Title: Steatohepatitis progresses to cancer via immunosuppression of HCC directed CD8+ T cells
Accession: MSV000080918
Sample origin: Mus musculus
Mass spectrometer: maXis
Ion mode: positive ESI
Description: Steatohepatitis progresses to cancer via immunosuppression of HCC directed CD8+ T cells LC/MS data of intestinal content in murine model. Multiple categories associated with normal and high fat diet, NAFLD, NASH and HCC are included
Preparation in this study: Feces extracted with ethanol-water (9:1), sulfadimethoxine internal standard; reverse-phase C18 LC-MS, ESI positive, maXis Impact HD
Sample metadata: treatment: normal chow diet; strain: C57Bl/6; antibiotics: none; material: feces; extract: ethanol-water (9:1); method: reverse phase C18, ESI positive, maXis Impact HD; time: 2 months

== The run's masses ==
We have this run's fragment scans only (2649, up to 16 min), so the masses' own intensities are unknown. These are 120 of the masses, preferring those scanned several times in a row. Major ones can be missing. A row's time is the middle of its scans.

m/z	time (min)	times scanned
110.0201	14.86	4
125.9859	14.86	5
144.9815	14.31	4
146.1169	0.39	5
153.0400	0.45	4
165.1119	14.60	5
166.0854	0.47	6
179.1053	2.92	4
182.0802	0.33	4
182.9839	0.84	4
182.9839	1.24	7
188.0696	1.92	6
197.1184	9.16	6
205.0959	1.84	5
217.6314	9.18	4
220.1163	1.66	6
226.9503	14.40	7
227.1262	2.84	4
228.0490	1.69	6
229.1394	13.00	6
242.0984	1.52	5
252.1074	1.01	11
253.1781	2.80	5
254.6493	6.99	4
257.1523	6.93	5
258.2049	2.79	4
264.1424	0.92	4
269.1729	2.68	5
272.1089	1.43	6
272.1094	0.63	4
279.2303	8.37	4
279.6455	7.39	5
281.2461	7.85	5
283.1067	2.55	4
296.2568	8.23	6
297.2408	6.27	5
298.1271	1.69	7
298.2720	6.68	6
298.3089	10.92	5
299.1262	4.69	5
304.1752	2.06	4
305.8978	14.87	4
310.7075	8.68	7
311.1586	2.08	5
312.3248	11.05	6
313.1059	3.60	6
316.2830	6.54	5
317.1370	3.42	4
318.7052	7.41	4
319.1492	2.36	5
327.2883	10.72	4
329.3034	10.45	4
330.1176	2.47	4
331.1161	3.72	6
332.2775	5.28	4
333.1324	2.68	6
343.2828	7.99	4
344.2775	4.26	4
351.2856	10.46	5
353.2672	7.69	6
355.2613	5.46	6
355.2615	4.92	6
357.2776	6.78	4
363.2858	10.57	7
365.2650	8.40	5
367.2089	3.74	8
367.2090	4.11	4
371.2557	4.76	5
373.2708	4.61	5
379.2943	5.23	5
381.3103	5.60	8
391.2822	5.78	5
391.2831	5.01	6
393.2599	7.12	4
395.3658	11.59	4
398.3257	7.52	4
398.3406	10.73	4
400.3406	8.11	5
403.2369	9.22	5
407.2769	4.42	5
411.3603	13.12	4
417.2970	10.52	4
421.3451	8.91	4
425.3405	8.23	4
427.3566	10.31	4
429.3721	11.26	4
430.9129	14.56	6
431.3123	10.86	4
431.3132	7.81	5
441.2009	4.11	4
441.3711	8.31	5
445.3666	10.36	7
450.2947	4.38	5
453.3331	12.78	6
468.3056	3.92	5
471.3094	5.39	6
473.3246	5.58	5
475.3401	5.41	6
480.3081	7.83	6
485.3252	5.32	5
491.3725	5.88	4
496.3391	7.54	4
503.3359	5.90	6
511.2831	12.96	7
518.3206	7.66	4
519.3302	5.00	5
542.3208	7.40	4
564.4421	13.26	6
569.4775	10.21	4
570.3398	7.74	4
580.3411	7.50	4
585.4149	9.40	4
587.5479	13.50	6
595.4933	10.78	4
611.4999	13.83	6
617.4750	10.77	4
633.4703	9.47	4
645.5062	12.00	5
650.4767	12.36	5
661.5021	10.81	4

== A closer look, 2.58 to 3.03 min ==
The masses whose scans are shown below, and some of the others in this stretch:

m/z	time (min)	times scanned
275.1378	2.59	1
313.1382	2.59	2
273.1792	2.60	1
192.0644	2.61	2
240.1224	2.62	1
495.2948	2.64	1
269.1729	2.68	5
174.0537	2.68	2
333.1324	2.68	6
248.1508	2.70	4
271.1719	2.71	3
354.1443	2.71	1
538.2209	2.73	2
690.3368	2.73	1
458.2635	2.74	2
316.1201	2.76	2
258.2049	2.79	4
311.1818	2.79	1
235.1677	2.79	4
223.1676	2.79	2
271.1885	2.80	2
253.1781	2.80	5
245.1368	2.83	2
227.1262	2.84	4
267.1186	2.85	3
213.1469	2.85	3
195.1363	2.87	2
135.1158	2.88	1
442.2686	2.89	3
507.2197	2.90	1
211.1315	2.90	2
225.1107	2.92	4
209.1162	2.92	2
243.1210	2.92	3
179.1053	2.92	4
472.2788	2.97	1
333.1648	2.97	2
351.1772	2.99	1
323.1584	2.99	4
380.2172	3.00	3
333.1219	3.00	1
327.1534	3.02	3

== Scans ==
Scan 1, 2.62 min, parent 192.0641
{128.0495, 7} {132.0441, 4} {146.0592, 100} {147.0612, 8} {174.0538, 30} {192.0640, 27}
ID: Ion formula C10H10NO3+; adduct and structure open.
Annotated peaks: 128.0495 = C9H6N+ loss of CH2O2 + H2O; 132.0441 = C8H6NO+ loss of C2H4O2; 146.0592 = C9H8NO+ loss of CH2O2; 174.0538 = C10H8NO2+ loss of H2O

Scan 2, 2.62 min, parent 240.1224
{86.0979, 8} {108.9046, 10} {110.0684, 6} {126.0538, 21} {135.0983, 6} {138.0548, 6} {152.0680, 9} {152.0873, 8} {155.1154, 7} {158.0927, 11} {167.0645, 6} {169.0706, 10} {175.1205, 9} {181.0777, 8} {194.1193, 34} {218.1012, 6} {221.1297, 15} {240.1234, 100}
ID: Tentative composition C12H18NO4+.

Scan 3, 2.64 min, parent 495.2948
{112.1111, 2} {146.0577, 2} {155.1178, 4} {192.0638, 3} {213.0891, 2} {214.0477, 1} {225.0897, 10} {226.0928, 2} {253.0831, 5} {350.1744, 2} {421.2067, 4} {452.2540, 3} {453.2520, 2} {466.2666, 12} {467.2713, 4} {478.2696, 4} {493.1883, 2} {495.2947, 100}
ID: C28H39N4O4+; most likely C28H38N4O4 as [M+H]+. No structure assigned.
Annotated peaks: 112.1111 = C7H14N+; 155.1178 = C8H15N2O+; 192.0638 = C10H10NO3+; 213.0891 = C14H13O2+; 214.0477 = C12H8NO3+; 225.0897 = C15H13O2+; 350.1744 = C22H24NO3+; 421.2067 = C25H29N2O4+ loss of C3H10N2; 452.2540 = C26H34N3O4+ loss of C2H5N; 466.2666 = C27H36N3O4+ loss of CH3N; 478.2696 = C28H36N3O4+ loss of NH3; 495.2947 = precursor
Candidates for C28H38N4O4 [M+H]+, with the chance of each: 0.08 O=C1CC2NCCCNCCCCN(CCCN1)C(=O)CCc1ccc(O)c(c1)Oc1ccc2cc1 (in silico); 0.03 O=C1CC2NCCCNCCCCN(CCCN1)C(=O)C(Cc1ccc(O)cc1)c1cc2ccc1O (in silico); 0.89 not listed

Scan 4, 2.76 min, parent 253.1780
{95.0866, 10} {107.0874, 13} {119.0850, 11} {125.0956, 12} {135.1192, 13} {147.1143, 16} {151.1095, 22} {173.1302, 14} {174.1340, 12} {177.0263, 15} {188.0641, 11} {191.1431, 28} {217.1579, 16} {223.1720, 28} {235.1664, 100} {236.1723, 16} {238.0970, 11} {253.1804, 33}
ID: Tentative composition C15H25O3+.
Annotated peaks: 95.0866 = C7H11+; 119.0850 = C9H11+; 125.0956 = C8H13O+; 151.1095 = C10H15O+; 173.1302 = C13H17+; 191.1431 = C13H19O+ loss of C2H6O2; 217.1579 = C15H21O+ loss of 2 H2O; 235.1664 = C15H23O2+ loss of H2O; 253.1804 = precursor

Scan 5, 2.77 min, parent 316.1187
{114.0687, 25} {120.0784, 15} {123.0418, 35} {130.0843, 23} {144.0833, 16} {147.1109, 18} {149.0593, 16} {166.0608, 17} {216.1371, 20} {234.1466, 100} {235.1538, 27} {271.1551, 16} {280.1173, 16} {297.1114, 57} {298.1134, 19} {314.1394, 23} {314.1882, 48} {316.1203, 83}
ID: No confident match or formula.

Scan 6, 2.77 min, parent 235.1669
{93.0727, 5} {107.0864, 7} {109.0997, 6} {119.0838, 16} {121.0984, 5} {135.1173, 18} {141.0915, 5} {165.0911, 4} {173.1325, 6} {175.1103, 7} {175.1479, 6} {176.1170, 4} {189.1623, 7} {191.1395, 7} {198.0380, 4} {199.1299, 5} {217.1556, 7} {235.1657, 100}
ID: Mass differences fit H2O to 217.1556, CH2O2 to 189.1623. Low-mass fragments fit 141.0915 C8H13O2+.

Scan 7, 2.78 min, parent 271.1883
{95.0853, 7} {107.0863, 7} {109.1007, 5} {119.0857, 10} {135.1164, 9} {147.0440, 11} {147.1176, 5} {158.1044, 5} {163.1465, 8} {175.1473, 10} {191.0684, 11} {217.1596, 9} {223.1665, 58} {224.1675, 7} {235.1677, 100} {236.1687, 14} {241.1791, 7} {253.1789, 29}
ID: C15H27O4+; most likely C15H26O4 as [M+H]+. No structure assigned.
Annotated peaks: 95.0853 = C7H11+; 107.0863 = C8H11+; 109.1007 = C8H13+; 119.0857 = C9H11+; 135.1164 = C10H15+; 147.1176 = C11H15+; 163.1465 = C12H19+; 175.1473 = C13H19+; 217.1596 = C15H21O+ loss of 3 H2O; 223.1665 = C14H23O2+ loss of CH4O2; 235.1677 = C15H23O2+ loss of 2 H2O; 241.1791 = C14H25O3+ loss of CH2O; 253.1789 = C15H25O3+ loss of H2O

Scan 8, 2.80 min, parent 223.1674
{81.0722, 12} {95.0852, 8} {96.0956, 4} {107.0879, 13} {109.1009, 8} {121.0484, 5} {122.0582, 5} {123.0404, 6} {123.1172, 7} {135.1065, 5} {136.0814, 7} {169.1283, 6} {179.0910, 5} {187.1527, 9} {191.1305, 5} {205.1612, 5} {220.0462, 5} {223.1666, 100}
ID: Ion formula C14H23O2+; adduct and structure open. This scan alone may not settle the call.

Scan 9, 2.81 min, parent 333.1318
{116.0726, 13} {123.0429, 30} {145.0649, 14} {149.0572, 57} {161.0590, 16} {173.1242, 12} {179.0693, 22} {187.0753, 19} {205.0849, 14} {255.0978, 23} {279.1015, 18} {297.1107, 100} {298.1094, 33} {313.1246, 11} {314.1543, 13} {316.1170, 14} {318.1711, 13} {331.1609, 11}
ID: Tentative composition C18H21O6+.
Annotated peaks: 123.0429 = C7H7O2+; 145.0649 = C10H9O+; 161.0590 = C10H9O2+; 179.0693 = C10H11O3+; 187.0753 = C12H11O2+; 205.0849 = C12H13O3+; 255.0978 = C16H15O3+ loss of C2H6O3; 279.1015 = C18H15O3+ loss of 3 H2O; 297.1107 = C18H17O4+ loss of 2 H2O

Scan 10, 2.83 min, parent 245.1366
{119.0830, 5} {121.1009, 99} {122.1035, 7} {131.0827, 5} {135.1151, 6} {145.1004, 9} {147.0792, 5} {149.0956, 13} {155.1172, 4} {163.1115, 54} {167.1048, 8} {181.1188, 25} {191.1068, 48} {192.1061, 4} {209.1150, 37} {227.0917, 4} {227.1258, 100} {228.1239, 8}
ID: C12H21O5+; most likely C12H20O5 as [M+H]+. No structure assigned.
Annotated peaks: 121.1009 = C9H13+; 135.1151 = C10H15+; 145.1004 = C11H13+; 147.0792 = C10H11O+; 149.0956 = C10H13O+; 163.1115 = C11H15O+; 167.1048 = C10H15O2+ loss of C2H6O3; 191.1068 = C12H15O2+ loss of 3 H2O; 209.1150 = C12H17O3+ loss of 2 H2O; 227.1258 = C12H19O4+ loss of H2O

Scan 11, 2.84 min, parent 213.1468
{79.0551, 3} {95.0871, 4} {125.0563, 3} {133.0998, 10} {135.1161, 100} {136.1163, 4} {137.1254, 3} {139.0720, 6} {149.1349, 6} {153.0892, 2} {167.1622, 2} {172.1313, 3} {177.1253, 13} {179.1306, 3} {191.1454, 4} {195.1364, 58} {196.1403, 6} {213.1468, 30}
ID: C12H21O3+; most likely C12H20O3 as [M+H]+. No structure assigned.
Annotated peaks: 133.0998 = C10H13+; 135.1161 = C10H15+ loss of C2H6O3; 177.1253 = C12H17O+ loss of 2 H2O; 195.1364 = C12H19O2+ loss of H2O; 213.1468 = precursor
Candidates for C12H20O3 [M+H]+, with the chance of each: 0.49 cucurbic acid, CCC=CCC1C(O)CCC1CC(=O)O; 0.04 CCC=CCC1CCC(O)C1CC(=O)O; 0.03 CCCCCC12OC(=O)CC1CCC2O; 0.44 not listed

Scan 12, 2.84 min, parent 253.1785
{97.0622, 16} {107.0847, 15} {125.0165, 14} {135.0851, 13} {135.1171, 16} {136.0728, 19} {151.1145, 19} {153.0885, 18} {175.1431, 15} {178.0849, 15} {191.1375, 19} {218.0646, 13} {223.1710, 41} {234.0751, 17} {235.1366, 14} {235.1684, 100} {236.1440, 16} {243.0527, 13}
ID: Elutes with scan 7, and the two masses fit one molecule, C15H26O4, as [M+H]+ there and [M+H-H2O]+ here. That would make the ion C15H25O3+.

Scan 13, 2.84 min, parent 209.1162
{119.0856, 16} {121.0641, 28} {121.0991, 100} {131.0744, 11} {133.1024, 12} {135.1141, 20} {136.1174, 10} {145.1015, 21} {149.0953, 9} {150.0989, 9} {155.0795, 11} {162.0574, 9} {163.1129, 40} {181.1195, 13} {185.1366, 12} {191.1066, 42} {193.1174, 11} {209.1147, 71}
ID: [M+H]+ of C12H16O3; a weak lead is 2-Methyl-3-methoxy-4-phenylbutyric acid, COC(Cc1ccccc1)C(C)C(=O)O or something close to it.
Annotated peaks: 119.0856 = C9H11+ loss of C3H6O3; 121.0641 = C8H9O+ loss of C4H8O2; 121.0991 = C9H13+ loss of C3H4O3; 145.1015 = C11H13+ loss of CH2O2 + H2O; 149.0953 = C10H13O+ loss of C2H4O2; 191.1066 = C12H15O2+ loss of H2O; 209.1147 = precursor
Candidates for C12H16O3 [M+H]+, with the chance of each: 0.43 2-Methyl-3-methoxy-4-phenylbutyric acid, COC(Cc1ccccc1)C(C)C(=O)O; 0.57 not listed

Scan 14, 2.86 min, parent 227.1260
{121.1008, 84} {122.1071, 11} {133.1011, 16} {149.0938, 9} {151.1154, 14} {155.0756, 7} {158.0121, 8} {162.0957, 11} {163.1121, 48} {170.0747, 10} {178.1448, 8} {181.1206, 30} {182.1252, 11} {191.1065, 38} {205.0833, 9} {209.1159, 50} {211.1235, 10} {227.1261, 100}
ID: Comes out with scan 10, and together they fit one molecule, C12H20O5, as [M+H]+ there and [M+H-H2O]+ here. So this ion is probably C12H19O4+.
Annotated peaks: 121.1008 = C9H13+; 133.1011 = C10H13+ loss of C2H6O4; 149.0938 = C10H13O+ loss of C2H6O3; 163.1121 = C11H15O+ loss of CH2O2 + H2O; 181.1206 = C11H17O2+ loss of CH2O2; 191.1065 = C12H15O2+ loss of 2 H2O; 209.1159 = C12H17O3+ loss of H2O; 227.1261 = precursor

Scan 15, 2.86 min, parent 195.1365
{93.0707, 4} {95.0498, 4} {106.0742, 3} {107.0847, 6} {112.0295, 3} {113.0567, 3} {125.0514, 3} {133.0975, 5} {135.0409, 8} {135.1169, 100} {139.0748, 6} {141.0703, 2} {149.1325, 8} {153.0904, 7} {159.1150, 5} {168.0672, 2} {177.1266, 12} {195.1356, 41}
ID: Comes out with scan 11, and the two masses fit one molecule, C12H20O3, as [M+H]+ there and [M+H-H2O]+ here. So this ion is probably C12H19O2+.
Annotated peaks: 93.0707 = C7H9+; 95.0498 = C6H7O+; 107.0847 = C8H11+ loss of C4H8O2; 135.1169 = C10H15+ loss of C2H4O2; 139.0748 = C8H11O2+ loss of C4H8; 149.1325 = C11H17+ loss of CH2O2; 153.0904 = C9H13O2+ loss of C3H6; 159.1150 = C12H15+ loss of 2 H2O; 177.1266 = C12H17O+ loss of H2O; 195.1356 = precursor

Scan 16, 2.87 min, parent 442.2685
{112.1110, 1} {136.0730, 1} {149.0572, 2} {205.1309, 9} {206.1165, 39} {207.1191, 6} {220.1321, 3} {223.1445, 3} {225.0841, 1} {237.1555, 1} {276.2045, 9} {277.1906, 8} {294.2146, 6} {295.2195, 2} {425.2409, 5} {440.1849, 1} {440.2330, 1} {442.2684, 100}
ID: C25H36N3O4+; most likely C25H35N3O4 as [M+H]+. No structure assigned.
Annotated peaks: 205.1309 = C12H17N2O+; 206.1165 = C12H16NO2+; 220.1321 = C13H18NO2+; 223.1445 = C12H19N2O2+; 276.2045 = C16H26N3O+; 277.1906 = C16H25N2O2+; 294.2146 = C16H28N3O2+; 425.2409 = C25H33N2O4+ loss of NH3; 442.2684 = precursor
Candidates for C25H35N3O4 [M+H]+, with the chance of each: 0.11 NCCCCN(CCCNC(=O)CCc1ccc(O)cc1)C(=O)CCc1ccc(O)cc1 (in silico); 0.05 O=C(CCc1ccc(O)cc1)NCCCCNCCCNC(=O)CCc1ccc(O)cc1 (in silico); 0.84 not listed

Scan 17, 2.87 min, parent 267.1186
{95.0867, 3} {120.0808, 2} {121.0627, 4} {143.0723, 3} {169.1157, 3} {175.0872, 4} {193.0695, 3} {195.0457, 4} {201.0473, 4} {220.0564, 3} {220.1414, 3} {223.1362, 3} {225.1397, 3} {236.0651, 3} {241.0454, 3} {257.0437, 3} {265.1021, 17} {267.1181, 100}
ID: Comes out with scan 10, and together they fit one molecule, C12H20O5, as [M+H]+ there and [M+Na]+ here. Without that clue: Mass differences fit C6H10O4 to 121.0627. Low-mass fragments fit 120.0808 C8H10N+.

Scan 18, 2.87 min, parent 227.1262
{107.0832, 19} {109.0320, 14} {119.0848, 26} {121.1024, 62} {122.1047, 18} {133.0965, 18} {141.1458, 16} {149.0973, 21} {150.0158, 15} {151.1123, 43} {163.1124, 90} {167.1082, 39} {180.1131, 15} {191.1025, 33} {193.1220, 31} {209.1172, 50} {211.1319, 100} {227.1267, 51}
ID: Appears at about the same time as scan 10, and the two masses fit one molecule, C12H20O5, as [M+H]+ there and [M+H-H2O]+ here. From this scan alone: Low-mass fragments fit 151.1123 C10H15O+.

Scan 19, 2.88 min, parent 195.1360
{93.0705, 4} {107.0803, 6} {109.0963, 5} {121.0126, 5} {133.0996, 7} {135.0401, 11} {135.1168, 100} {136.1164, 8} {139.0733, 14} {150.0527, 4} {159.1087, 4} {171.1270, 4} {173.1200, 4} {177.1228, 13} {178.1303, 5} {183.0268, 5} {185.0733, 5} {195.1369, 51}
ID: Appears at about the same time as scan 11, and together they fit one molecule, C12H20O3, as [M+H]+ there and [M+H-H2O]+ here. That would make the ion C12H19O2+.
Annotated peaks: 93.0705 = C7H9+; 133.0996 = C10H13+ loss of C2H6O2; 135.1168 = C10H15+ loss of C2H4O2; 139.0733 = C8H11O2+ loss of C4H8; 195.1369 = precursor
Candidates for C12H18O2 [M+H]+, with the chance of each: 0.18 C=C(C)C1CC=C(C)C(OC(C)=O)C1; 0.04 3,4,4a,5,6,7,7a,8,9,10-decahydrocyclopenta[i]chromen-2-one, O=C1CCC2CCCC3CCCC32O1; 0.04 p-Mentha-1(7),5-dien-2-ol acetate, C=C1C=CC(C(C)C)CC1OC(C)=O; 0.74 not listed

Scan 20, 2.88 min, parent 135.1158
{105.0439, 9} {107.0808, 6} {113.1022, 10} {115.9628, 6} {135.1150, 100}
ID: Ion formula C10H15+; adduct and structure open. May be an in-source fragment.

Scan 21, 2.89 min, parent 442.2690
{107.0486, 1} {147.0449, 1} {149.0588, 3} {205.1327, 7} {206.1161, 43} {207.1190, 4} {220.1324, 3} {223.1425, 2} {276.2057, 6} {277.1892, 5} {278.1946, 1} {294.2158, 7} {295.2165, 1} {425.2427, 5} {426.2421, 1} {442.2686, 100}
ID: C25H36N3O4+; most likely C25H35N3O4 as [M+H]+. No structure assigned. Class: Phenols.
Annotated peaks: 149.0588 = C9H9O2+; 205.1327 = C12H17N2O+; 206.1161 = C12H16NO2+; 220.1324 = C13H18NO2+; 223.1425 = C12H19N2O2+; 276.2057 = C16H26N3O+; 277.1892 = C16H25N2O2+; 294.2158 = C16H28N3O2+; 425.2427 = C25H33N2O4+ loss of NH3; 442.2686 = precursor
Candidates for C25H35N3O4 [M+H]+, with the chance of each: 0.11 NCCCCN(CCCNC(=O)CCc1ccc(O)cc1)C(=O)CCc1ccc(O)cc1 (in silico); 0.05 O=C(CCc1ccc(O)cc1)NCCCCNCCCNC(=O)CCc1ccc(O)cc1 (in silico); 0.84 not listed

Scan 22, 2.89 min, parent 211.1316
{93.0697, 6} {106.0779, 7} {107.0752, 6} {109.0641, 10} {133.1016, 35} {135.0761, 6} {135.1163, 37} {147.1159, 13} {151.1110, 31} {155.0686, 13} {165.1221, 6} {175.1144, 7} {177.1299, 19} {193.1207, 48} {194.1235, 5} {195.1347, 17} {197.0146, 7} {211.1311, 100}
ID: Ion formula C12H19O3+; adduct and structure open.
Annotated peaks: 93.0697 = C7H9+; 109.0641 = C7H9O+; 133.1016 = C10H13+ loss of C2H6O3; 135.1163 = C10H15+ loss of C2H4O3; 147.1159 = C11H15+ loss of CH2O2 + H2O; 151.1110 = C10H15O+ loss of C2H4O2; 155.0686 = C8H11O3+ loss of C4H8; 193.1207 = C12H17O2+ loss of H2O; 211.1311 = precursor

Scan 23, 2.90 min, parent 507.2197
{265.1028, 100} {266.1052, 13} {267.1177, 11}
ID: C24H36NaO10+; most likely C12H18O5 as [2M+Na]+. No structure assigned. This ion alone may not settle the call.
Annotated peaks: 265.1028 = C12H18NaO5+

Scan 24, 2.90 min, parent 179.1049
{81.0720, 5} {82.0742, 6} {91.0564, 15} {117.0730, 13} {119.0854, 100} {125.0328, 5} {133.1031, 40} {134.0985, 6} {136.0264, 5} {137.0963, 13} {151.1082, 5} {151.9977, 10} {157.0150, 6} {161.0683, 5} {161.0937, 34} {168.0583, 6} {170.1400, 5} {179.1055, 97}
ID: C11H15O2+; most likely C11H14O2 as [M+H]+. No structure assigned. This scan alone may not settle the call.
Annotated peaks: 119.0854 = C9H11+ loss of C2H4O2; 137.0963 = C9H13O+ loss of C2H2O; 161.0937 = C11H13O+ loss of H2O; 179.1055 = precursor
Candidates, with the chance of each: 0.06 Loliolide, CC1(C)CC(O)CC2(C)OC(=O)C=C12 as [M+H-H2O]+; 0.03 CC12CCC(=O)C=C1CCCC2=O as [M+H]+; 0.03 1-methoxy-7-methylbicyclo[4.2.1]nona-3,7-dien-2-one, COC12C=C(C)C(CC=CC1=O)C2 as [M+H]+; 0.88 not listed

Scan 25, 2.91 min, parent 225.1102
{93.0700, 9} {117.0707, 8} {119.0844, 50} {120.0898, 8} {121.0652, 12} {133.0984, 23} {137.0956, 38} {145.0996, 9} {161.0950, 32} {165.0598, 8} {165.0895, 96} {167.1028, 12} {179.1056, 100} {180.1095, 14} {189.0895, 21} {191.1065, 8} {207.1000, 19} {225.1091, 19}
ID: Elutes with scan 23, and together they fit one molecule, C12H18O5, as [2M+Na]+ there and [M+H-H2O]+ here. So this ion is probably C12H17O4+.
Annotated peaks: 93.0700 = C7H9+; 117.0707 = C9H9+; 119.0844 = C9H11+; 121.0652 = C8H9O+; 137.0956 = C9H13O+ loss of C3H4O3; 145.0996 = C11H13+ loss of CH4O4; 161.0950 = C11H13O+ loss of CH2O2 + H2O; 165.0895 = C10H13O2+ loss of C2H4O2; 179.1056 = C11H15O2+ loss of CH2O2; 189.0895 = C12H13O2+ loss of 2 H2O; 207.1000 = C12H15O3+ loss of H2O; 225.1091 = precursor

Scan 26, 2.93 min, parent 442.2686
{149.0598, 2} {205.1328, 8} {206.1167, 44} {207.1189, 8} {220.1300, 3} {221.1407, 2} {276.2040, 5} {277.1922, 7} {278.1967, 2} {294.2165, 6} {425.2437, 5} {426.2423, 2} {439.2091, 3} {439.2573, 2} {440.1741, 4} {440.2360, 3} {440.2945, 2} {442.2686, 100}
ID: C25H36N3O4+; most likely C25H35N3O4 as [M+H]+. No structure assigned.
Annotated peaks: 149.0598 = C9H9O2+; 205.1328 = C12H17N2O+; 206.1167 = C12H16NO2+; 276.2040 = C16H26N3O+; 294.2165 = C16H28N3O2+; 425.2437 = C25H33N2O4+ loss of NH3; 442.2686 = precursor
Candidates for C25H35N3O4 [M+H]+, with the chance of each: 0.11 NCCCCN(CCCNC(=O)CCc1ccc(O)cc1)C(=O)CCc1ccc(O)cc1 (in silico); 0.05 O=C(CCc1ccc(O)cc1)NCCCCNCCCNC(=O)CCc1ccc(O)cc1 (in silico); 0.84 not listed

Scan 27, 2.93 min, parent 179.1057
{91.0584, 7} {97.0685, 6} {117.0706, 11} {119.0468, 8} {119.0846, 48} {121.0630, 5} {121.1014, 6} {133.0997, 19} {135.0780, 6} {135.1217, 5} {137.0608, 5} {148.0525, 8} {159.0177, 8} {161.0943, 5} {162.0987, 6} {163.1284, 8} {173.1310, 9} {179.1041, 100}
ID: C11H15O2+; most likely C11H14O2 as [M+H]+. No structure assigned.
Annotated peaks: 117.0706 = C9H9+ loss of C2H6O2; 119.0846 = C9H11+ loss of C2H4O2; 121.0630 = C8H9O+ loss of C3H6O; 121.1014 = C9H13+ loss of C2H2O2; 133.0997 = C10H13+ loss of CH2O2; 161.0943 = C11H13O+ loss of H2O; 179.1041 = precursor

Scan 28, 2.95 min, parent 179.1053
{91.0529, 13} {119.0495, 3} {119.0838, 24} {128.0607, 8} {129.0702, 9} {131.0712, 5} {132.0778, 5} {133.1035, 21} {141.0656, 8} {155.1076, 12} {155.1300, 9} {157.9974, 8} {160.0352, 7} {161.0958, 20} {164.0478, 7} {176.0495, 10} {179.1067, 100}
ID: C11H15O2+; most likely C11H14O2 as [M+H]+. No structure assigned.

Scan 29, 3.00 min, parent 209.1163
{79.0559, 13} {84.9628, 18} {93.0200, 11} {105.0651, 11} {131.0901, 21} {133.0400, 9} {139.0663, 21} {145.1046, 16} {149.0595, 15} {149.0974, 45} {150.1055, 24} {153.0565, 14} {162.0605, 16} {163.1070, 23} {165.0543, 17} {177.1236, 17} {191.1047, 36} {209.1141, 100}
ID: Tentative composition C12H17O3+.

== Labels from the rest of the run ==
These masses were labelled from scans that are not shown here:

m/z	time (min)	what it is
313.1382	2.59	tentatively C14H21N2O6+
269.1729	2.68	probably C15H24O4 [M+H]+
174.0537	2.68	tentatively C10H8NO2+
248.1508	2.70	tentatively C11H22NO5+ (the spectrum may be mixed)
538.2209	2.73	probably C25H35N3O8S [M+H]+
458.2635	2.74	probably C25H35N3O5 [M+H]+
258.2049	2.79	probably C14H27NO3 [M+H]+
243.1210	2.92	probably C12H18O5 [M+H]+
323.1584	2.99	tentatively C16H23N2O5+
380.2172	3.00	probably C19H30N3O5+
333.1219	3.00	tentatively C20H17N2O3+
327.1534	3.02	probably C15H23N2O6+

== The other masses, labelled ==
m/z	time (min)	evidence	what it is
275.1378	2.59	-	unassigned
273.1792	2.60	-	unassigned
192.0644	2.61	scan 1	C10H10NO3+
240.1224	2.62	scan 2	tentatively C12H18NO4+
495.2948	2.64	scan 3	probably C28H38N4O4 [M+H]+
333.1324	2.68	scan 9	tentatively C18H21O6+
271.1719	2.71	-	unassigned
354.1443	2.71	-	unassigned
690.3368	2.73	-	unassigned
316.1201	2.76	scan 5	unassigned
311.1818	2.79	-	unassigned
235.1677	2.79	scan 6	unassigned
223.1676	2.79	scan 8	probably C14H23O2+
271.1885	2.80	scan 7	probably C15H26O4 [M+H]+
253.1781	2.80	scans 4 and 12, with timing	probably [M+H-H2O]+ of the molecule that gives 271.1885 (C15H26O4)
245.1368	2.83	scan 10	probably C12H20O5 [M+H]+
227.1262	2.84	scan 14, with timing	probably [M+H-H2O]+ of the molecule that gives 245.1368 (C12H20O5)
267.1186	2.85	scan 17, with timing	probably [M+Na]+ of the molecule that gives 245.1368 (C12H20O5)
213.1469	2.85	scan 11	probably C12H20O3 [M+H]+
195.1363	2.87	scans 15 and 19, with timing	probably [M+H-H2O]+ of the molecule that gives 213.1469 (C12H20O3)
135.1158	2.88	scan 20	probably C10H15+
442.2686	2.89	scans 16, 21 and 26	probably C25H35N3O4 [M+H]+
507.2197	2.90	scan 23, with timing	probably [2M+Na]+ of the molecule that gives 243.1210 (C12H18O5)
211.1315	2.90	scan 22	C12H19O3+
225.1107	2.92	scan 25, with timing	probably [M+H-H2O]+ of the molecule that gives 243.1210 (C12H18O5)
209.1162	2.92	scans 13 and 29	tentatively 2-Methyl-3-methoxy-4-phenylbutyric acid or an isomer, C12H16O3 [M+H]+
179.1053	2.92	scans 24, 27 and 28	probably C11H14O2 [M+H]+
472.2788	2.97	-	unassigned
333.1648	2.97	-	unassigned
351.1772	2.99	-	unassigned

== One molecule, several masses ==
- At 2.80 min, 2 masses probably come from one molecule, C15H26O4: 271.1885 [M+H]+ and 253.1781 [M+H-H2O]+.
- At 2.83 min, 3 masses probably come from one molecule, C12H20O5: 245.1368 [M+H]+, 267.1186 [M+Na]+ and 227.1262 [M+H-H2O]+.
- At 2.85 min, 2 masses probably come from one molecule, C12H20O3: 213.1469 [M+H]+ and 195.1363 [M+H-H2O]+.
- At 2.92 min, 3 masses probably come from one molecule, C12H18O5: 243.1210 [M+H]+, 225.1107 [M+H-H2O]+ and 507.2197 [2M+Na]+.